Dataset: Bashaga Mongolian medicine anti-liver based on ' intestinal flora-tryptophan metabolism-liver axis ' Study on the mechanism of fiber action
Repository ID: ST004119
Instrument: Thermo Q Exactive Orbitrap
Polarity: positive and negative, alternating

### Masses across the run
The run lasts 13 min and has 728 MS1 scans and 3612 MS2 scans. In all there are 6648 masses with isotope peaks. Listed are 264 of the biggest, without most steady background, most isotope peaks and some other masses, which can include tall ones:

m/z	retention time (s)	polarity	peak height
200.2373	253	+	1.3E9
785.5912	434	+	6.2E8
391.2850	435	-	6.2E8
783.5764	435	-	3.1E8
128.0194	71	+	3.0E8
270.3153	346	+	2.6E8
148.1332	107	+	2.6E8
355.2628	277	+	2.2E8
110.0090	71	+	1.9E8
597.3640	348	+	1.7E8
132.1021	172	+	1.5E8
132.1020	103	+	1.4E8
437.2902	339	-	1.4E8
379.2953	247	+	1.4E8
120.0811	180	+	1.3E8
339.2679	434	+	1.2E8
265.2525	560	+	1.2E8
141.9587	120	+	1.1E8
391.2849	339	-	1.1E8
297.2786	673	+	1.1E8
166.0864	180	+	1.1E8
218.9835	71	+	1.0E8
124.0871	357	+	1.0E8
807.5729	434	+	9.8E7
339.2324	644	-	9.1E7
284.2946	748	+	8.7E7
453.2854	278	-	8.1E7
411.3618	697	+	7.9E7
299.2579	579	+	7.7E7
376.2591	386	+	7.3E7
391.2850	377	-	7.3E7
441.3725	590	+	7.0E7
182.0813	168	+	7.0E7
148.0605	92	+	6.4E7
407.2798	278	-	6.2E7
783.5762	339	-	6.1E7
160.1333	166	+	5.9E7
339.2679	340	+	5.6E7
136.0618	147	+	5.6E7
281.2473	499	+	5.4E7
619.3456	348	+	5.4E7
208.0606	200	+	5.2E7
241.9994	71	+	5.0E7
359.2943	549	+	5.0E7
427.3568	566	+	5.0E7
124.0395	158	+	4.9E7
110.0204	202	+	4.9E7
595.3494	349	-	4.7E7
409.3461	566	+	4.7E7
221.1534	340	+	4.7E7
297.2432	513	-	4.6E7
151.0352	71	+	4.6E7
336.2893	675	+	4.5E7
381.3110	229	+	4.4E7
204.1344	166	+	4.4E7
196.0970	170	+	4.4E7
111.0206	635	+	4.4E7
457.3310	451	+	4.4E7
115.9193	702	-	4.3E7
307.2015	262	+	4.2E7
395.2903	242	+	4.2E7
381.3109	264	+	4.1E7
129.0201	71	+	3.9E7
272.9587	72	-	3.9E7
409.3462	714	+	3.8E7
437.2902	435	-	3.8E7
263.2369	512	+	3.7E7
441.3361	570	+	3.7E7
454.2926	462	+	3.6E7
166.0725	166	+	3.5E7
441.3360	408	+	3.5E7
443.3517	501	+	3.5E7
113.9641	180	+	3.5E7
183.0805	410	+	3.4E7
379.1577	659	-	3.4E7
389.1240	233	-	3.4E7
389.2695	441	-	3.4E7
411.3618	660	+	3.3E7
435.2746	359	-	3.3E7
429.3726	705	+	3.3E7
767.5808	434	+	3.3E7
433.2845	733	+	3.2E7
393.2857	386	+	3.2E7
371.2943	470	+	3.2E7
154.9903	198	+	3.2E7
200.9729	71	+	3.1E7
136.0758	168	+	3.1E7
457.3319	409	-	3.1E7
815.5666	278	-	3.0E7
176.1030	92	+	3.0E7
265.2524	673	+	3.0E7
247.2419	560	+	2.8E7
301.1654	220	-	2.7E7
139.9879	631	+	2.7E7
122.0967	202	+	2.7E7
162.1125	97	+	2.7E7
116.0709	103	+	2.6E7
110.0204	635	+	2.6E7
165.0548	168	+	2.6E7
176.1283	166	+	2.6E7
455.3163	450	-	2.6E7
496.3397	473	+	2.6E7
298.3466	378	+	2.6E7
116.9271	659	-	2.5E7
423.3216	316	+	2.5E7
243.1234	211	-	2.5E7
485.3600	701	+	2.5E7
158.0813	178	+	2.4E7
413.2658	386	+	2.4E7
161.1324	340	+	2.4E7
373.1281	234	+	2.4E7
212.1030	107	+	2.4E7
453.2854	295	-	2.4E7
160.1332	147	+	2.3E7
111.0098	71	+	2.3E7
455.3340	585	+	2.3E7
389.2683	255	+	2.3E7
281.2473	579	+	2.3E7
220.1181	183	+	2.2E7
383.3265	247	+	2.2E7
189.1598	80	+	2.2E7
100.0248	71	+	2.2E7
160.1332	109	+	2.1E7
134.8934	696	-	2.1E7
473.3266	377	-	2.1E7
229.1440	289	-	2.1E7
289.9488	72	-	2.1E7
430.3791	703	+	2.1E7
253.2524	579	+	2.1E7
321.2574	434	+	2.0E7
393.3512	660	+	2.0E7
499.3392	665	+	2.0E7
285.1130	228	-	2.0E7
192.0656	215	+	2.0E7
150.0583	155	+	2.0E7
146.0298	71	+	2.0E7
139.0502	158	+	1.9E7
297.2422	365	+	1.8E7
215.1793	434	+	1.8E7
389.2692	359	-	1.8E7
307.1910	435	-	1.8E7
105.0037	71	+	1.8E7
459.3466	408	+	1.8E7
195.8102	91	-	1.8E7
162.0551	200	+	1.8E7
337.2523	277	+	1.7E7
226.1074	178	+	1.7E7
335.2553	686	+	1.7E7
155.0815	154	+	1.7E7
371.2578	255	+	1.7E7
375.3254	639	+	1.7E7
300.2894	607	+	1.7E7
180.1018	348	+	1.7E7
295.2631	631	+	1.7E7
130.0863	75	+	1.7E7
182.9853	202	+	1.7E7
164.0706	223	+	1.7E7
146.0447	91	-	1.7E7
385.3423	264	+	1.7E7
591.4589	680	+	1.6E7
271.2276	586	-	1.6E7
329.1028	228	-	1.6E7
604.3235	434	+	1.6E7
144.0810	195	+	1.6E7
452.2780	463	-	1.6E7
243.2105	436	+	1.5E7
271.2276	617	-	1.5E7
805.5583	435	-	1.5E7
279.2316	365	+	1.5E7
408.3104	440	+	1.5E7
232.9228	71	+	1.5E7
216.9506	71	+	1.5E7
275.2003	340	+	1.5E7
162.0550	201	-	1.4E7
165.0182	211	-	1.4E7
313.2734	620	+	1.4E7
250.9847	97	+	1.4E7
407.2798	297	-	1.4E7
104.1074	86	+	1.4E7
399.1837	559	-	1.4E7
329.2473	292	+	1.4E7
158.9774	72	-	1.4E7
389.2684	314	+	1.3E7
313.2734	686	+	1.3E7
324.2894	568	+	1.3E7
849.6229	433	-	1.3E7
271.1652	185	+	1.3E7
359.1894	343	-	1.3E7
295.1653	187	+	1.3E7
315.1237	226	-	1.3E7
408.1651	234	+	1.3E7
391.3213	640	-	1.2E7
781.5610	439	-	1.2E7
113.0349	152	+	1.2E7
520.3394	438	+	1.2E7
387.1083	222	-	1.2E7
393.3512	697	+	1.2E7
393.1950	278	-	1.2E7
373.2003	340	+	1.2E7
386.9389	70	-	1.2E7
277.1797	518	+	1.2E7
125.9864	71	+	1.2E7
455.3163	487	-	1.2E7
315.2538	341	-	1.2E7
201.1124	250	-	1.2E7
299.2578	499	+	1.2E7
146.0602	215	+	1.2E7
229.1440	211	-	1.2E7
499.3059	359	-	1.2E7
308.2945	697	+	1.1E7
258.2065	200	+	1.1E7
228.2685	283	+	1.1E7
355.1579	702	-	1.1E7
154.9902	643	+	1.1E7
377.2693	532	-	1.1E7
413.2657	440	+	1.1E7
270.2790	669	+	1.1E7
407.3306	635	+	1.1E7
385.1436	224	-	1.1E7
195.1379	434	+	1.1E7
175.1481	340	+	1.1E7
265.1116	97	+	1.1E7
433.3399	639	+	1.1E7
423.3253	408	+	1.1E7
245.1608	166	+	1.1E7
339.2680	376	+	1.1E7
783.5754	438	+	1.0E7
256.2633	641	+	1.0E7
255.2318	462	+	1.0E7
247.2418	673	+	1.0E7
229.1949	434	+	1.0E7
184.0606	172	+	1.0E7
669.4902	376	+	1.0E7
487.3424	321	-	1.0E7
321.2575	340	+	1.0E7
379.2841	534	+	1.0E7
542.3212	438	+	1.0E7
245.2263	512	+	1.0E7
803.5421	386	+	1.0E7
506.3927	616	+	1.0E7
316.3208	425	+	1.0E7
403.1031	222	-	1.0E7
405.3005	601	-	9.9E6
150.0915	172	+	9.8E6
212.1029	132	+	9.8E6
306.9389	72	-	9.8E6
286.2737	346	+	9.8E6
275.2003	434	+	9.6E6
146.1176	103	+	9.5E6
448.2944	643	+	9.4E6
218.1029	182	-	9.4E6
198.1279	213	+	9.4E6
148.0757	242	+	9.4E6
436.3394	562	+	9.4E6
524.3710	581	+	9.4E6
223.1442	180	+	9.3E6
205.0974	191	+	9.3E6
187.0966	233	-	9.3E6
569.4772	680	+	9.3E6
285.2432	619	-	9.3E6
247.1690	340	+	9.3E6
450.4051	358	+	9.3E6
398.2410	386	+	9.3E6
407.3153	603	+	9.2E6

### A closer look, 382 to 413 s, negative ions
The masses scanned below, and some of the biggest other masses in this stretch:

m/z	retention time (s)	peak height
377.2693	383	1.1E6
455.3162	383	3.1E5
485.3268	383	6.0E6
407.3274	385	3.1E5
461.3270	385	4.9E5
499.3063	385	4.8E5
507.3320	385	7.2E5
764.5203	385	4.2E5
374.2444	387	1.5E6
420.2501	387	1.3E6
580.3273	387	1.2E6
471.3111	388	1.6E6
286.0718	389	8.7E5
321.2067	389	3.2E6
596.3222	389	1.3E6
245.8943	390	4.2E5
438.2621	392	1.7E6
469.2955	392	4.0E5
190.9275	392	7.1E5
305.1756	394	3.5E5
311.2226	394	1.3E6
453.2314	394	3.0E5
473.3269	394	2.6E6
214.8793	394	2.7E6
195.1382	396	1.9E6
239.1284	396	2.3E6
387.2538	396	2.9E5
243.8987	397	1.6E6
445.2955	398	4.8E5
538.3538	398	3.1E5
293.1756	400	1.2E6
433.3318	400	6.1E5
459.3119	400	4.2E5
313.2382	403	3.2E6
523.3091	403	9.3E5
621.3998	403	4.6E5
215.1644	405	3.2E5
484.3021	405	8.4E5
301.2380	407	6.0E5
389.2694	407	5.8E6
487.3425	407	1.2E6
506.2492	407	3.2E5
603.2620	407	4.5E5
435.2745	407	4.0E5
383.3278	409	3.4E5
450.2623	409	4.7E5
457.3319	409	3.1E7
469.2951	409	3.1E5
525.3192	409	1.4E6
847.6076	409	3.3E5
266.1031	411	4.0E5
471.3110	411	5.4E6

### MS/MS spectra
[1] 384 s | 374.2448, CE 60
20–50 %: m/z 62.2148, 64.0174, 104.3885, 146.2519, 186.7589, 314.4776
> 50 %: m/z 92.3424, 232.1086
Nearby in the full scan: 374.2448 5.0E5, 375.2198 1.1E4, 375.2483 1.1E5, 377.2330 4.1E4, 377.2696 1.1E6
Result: Best ion formula, uncertain: C21H32N3O3-. Another ion of the same compound would help confirm this. Some main peaks are unassigned, so the spectrum may be mixed.

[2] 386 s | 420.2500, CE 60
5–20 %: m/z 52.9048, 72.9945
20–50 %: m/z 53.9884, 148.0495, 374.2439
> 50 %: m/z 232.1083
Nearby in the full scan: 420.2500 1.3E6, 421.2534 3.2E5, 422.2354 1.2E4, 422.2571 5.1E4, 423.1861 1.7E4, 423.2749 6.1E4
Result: Best ion formula, uncertain: C22H34N3O5-. This scan alone may not settle the call.

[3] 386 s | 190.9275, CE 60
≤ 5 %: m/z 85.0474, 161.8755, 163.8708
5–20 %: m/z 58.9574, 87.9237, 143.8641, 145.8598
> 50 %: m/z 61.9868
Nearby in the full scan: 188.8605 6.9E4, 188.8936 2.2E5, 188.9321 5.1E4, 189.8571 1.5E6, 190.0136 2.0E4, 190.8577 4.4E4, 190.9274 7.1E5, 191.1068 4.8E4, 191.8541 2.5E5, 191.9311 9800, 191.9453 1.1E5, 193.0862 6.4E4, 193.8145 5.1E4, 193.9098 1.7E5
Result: Likely inorganic or metal-containing ion.

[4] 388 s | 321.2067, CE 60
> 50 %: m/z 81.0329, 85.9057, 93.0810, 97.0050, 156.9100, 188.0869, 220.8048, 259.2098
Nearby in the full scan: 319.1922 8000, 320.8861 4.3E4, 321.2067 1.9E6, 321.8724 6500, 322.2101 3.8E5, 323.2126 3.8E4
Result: Best ion formula, uncertain: C19H29O4-. Some main peaks are unassigned, so the spectrum may be mixed.

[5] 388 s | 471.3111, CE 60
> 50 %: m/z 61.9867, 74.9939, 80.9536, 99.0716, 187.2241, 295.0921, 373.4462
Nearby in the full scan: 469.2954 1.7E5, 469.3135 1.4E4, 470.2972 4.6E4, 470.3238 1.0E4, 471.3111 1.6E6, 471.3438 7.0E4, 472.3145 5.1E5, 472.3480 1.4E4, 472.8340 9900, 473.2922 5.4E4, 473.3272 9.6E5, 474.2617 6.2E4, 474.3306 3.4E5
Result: Best ion formula, uncertain: C29H43O5-. This scan alone may not settle the call. Some main peaks are unassigned, so the spectrum may be mixed.

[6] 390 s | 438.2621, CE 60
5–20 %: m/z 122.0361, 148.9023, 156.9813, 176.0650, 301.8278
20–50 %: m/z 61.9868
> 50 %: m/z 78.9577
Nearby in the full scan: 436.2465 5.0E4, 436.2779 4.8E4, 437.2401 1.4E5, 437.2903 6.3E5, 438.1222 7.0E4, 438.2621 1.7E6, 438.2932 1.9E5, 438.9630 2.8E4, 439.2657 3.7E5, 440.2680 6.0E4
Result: Composition C20H41NO7P-; not identified further.

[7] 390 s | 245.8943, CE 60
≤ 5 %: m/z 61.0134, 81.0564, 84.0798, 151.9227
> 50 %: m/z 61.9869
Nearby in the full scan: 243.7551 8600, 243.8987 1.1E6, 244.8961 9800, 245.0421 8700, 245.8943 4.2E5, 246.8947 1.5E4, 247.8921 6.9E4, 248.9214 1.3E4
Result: Likely inorganic or metal-containing ion.

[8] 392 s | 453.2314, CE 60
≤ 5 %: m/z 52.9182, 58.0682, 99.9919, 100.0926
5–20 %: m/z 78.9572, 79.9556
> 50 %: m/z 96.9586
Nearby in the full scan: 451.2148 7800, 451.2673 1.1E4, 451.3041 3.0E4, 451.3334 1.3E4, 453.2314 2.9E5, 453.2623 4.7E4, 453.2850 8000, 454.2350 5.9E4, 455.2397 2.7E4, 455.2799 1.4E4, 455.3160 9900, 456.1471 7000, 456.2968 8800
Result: Best ion formula, uncertain: C24H37O6S-. This scan alone may not settle the call.

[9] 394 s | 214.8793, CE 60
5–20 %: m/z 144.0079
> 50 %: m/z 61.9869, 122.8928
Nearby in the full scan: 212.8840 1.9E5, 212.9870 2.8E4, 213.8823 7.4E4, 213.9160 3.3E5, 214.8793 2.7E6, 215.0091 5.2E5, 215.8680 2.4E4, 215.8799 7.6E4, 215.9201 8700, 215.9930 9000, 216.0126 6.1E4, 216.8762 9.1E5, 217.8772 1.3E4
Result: Likely inorganic or metal-containing ion. This scan alone may not settle the call.

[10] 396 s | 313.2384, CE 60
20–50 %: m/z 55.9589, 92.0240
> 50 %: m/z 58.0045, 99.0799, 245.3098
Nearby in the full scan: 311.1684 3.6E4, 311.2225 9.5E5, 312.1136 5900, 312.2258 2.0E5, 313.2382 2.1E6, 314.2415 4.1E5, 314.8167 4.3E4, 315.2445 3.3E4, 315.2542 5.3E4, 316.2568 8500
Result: Composition C18H33O4-; not identified further. Some main peaks are unassigned, so the spectrum may be mixed.

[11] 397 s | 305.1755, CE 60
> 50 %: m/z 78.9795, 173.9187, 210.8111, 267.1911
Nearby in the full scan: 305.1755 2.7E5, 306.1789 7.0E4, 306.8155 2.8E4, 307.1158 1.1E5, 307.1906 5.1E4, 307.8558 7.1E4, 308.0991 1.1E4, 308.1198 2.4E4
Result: Best ion formula, uncertain: C18H25O4-. Some main peaks are unassigned, so the spectrum may be mixed.

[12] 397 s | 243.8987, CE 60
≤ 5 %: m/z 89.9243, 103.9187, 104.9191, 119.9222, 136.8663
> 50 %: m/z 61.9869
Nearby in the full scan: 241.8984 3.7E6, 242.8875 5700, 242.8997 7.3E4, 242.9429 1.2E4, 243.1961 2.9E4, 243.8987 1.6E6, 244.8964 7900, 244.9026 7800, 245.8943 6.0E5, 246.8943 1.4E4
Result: Likely inorganic or metal-containing ion. This scan alone may not settle the call.

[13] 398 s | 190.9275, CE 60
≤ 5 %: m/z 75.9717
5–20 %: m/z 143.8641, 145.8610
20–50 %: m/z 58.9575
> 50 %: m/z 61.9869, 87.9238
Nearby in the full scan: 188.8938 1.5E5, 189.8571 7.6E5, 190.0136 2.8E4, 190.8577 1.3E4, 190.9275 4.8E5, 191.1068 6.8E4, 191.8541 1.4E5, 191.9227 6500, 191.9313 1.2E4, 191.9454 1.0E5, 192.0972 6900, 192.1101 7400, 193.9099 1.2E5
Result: Likely inorganic or metal-containing ion.

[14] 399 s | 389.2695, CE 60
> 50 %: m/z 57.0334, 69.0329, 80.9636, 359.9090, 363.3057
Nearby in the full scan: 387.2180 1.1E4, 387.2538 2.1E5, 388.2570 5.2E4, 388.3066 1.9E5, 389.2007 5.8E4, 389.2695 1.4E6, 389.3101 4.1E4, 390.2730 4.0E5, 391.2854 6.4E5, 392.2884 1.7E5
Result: Best ion formula, uncertain: C24H37O4-. Some main peaks are unassigned, so the spectrum may be mixed.

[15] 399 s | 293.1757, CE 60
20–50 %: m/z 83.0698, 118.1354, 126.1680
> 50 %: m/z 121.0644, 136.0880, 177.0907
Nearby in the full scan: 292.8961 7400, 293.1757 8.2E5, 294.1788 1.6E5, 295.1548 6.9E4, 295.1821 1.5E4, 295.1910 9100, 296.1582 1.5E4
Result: Best ion formula, uncertain: C17H25O4-.

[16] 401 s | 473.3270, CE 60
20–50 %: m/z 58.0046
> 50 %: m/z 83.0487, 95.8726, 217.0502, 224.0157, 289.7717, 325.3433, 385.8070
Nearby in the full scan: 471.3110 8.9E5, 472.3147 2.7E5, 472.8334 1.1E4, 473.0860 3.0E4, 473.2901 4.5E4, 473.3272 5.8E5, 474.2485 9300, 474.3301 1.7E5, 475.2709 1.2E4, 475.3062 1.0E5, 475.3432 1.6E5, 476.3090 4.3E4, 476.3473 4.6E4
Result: Best ion formula, uncertain: C29H45O5-. This scan alone may not settle the call. Some main peaks are unassigned, so the spectrum may be mixed.

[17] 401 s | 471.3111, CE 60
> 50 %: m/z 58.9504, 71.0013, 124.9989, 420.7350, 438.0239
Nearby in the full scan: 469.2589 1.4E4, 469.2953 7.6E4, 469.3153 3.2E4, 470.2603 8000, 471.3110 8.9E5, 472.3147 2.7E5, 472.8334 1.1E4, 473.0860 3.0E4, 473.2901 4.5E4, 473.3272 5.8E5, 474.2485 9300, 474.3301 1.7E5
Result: Best ion formula, uncertain: C29H43O5-. Some main peaks are unassigned, so the spectrum may be mixed.

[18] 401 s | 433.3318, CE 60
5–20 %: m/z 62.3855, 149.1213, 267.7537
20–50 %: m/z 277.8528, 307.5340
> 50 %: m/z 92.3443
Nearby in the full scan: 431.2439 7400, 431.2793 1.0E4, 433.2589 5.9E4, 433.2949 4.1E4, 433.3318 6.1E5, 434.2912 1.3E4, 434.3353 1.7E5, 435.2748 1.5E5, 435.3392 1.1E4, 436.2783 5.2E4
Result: Best ion formula, uncertain: C27H45O4-. This scan alone may not settle the call. Some main peaks are unassigned, so the spectrum may be mixed.

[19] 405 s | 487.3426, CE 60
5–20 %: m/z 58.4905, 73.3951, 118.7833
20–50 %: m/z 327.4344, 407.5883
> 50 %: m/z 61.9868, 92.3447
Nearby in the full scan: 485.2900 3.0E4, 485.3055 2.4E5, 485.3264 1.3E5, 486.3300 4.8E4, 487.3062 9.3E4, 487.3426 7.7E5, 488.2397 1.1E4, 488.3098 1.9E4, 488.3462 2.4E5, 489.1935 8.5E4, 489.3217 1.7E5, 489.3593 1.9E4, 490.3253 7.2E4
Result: Best ion formula, uncertain: C30H47O5-. This scan alone may not settle the call. Some main peaks are unassigned, so the spectrum may be mixed.

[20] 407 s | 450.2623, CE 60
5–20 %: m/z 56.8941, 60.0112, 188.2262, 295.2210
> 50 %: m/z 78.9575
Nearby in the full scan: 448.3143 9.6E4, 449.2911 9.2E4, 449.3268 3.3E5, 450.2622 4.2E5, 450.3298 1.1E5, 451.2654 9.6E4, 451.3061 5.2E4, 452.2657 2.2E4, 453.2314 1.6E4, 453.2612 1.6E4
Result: Best ion formula, uncertain: C21H41NO7P-. Some main peaks are unassigned, so the spectrum may be mixed.

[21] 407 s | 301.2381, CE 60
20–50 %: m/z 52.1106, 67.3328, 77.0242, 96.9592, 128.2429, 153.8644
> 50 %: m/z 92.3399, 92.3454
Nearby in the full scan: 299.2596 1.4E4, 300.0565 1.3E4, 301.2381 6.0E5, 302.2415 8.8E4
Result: Composition C17H33O4-; not identified further. Some main peaks are unassigned, so the spectrum may be mixed.

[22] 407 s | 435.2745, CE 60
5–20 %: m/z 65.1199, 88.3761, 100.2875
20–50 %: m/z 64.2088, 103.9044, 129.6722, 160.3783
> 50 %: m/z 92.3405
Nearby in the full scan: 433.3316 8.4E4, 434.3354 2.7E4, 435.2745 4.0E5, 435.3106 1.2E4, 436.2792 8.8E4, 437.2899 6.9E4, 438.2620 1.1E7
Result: Composition C25H39O6-; not identified further. This scan alone may not settle the call. Some main peaks are unassigned, so the spectrum may be mixed.

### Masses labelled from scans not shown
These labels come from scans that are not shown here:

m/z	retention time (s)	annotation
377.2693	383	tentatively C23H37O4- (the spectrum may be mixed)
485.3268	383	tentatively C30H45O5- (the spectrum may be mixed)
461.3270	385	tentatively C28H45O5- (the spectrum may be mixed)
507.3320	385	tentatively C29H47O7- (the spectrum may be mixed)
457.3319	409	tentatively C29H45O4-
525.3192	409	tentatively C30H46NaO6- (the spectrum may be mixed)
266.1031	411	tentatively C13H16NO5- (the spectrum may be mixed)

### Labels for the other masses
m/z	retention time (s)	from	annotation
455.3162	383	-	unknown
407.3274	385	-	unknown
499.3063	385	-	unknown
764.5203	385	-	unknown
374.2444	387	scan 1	tentatively C21H32N3O3- (the spectrum may be mixed)
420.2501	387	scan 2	tentatively C22H34N3O5-
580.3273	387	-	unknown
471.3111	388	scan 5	tentatively C29H43O5- (the spectrum may be mixed)
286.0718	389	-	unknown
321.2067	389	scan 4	tentatively C19H29O4- (the spectrum may be mixed)
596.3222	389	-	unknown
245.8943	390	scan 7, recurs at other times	probably an inorganic or metal-containing ion (perhaps background, or a peak's tail)
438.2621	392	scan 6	probably C20H41NO7P-
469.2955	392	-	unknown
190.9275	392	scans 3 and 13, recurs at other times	probably an inorganic or metal-containing ion (perhaps background, or a peak's tail)
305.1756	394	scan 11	tentatively C18H25O4- (the spectrum may be mixed)
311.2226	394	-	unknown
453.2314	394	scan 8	tentatively C24H37O6S-
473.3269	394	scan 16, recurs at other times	tentatively C29H45O5- (the spectrum may be mixed) (perhaps background, or a peak's tail)
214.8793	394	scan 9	probably an inorganic or metal-containing ion
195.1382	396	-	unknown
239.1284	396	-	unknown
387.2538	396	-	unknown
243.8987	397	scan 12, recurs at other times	probably an inorganic or metal-containing ion (perhaps background, or a peak's tail)
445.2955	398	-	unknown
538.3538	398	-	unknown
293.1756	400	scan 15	tentatively C17H25O4-
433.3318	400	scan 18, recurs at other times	tentatively C27H45O4- (the spectrum may be mixed) (perhaps background, or a peak's tail)
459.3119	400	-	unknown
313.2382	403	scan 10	probably C18H33O4- (the spectrum may be mixed)
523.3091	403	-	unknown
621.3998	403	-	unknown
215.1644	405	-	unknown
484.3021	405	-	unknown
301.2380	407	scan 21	probably C17H33O4- (the spectrum may be mixed)
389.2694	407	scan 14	tentatively C24H37O4- (the spectrum may be mixed)
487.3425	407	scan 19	tentatively C30H47O5- (the spectrum may be mixed)
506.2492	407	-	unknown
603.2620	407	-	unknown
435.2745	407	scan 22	probably C25H39O6- (the spectrum may be mixed)
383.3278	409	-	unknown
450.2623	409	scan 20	tentatively C21H41NO7P- (the spectrum may be mixed)
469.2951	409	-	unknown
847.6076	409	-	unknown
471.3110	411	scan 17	tentatively C29H43O5- (the spectrum may be mixed)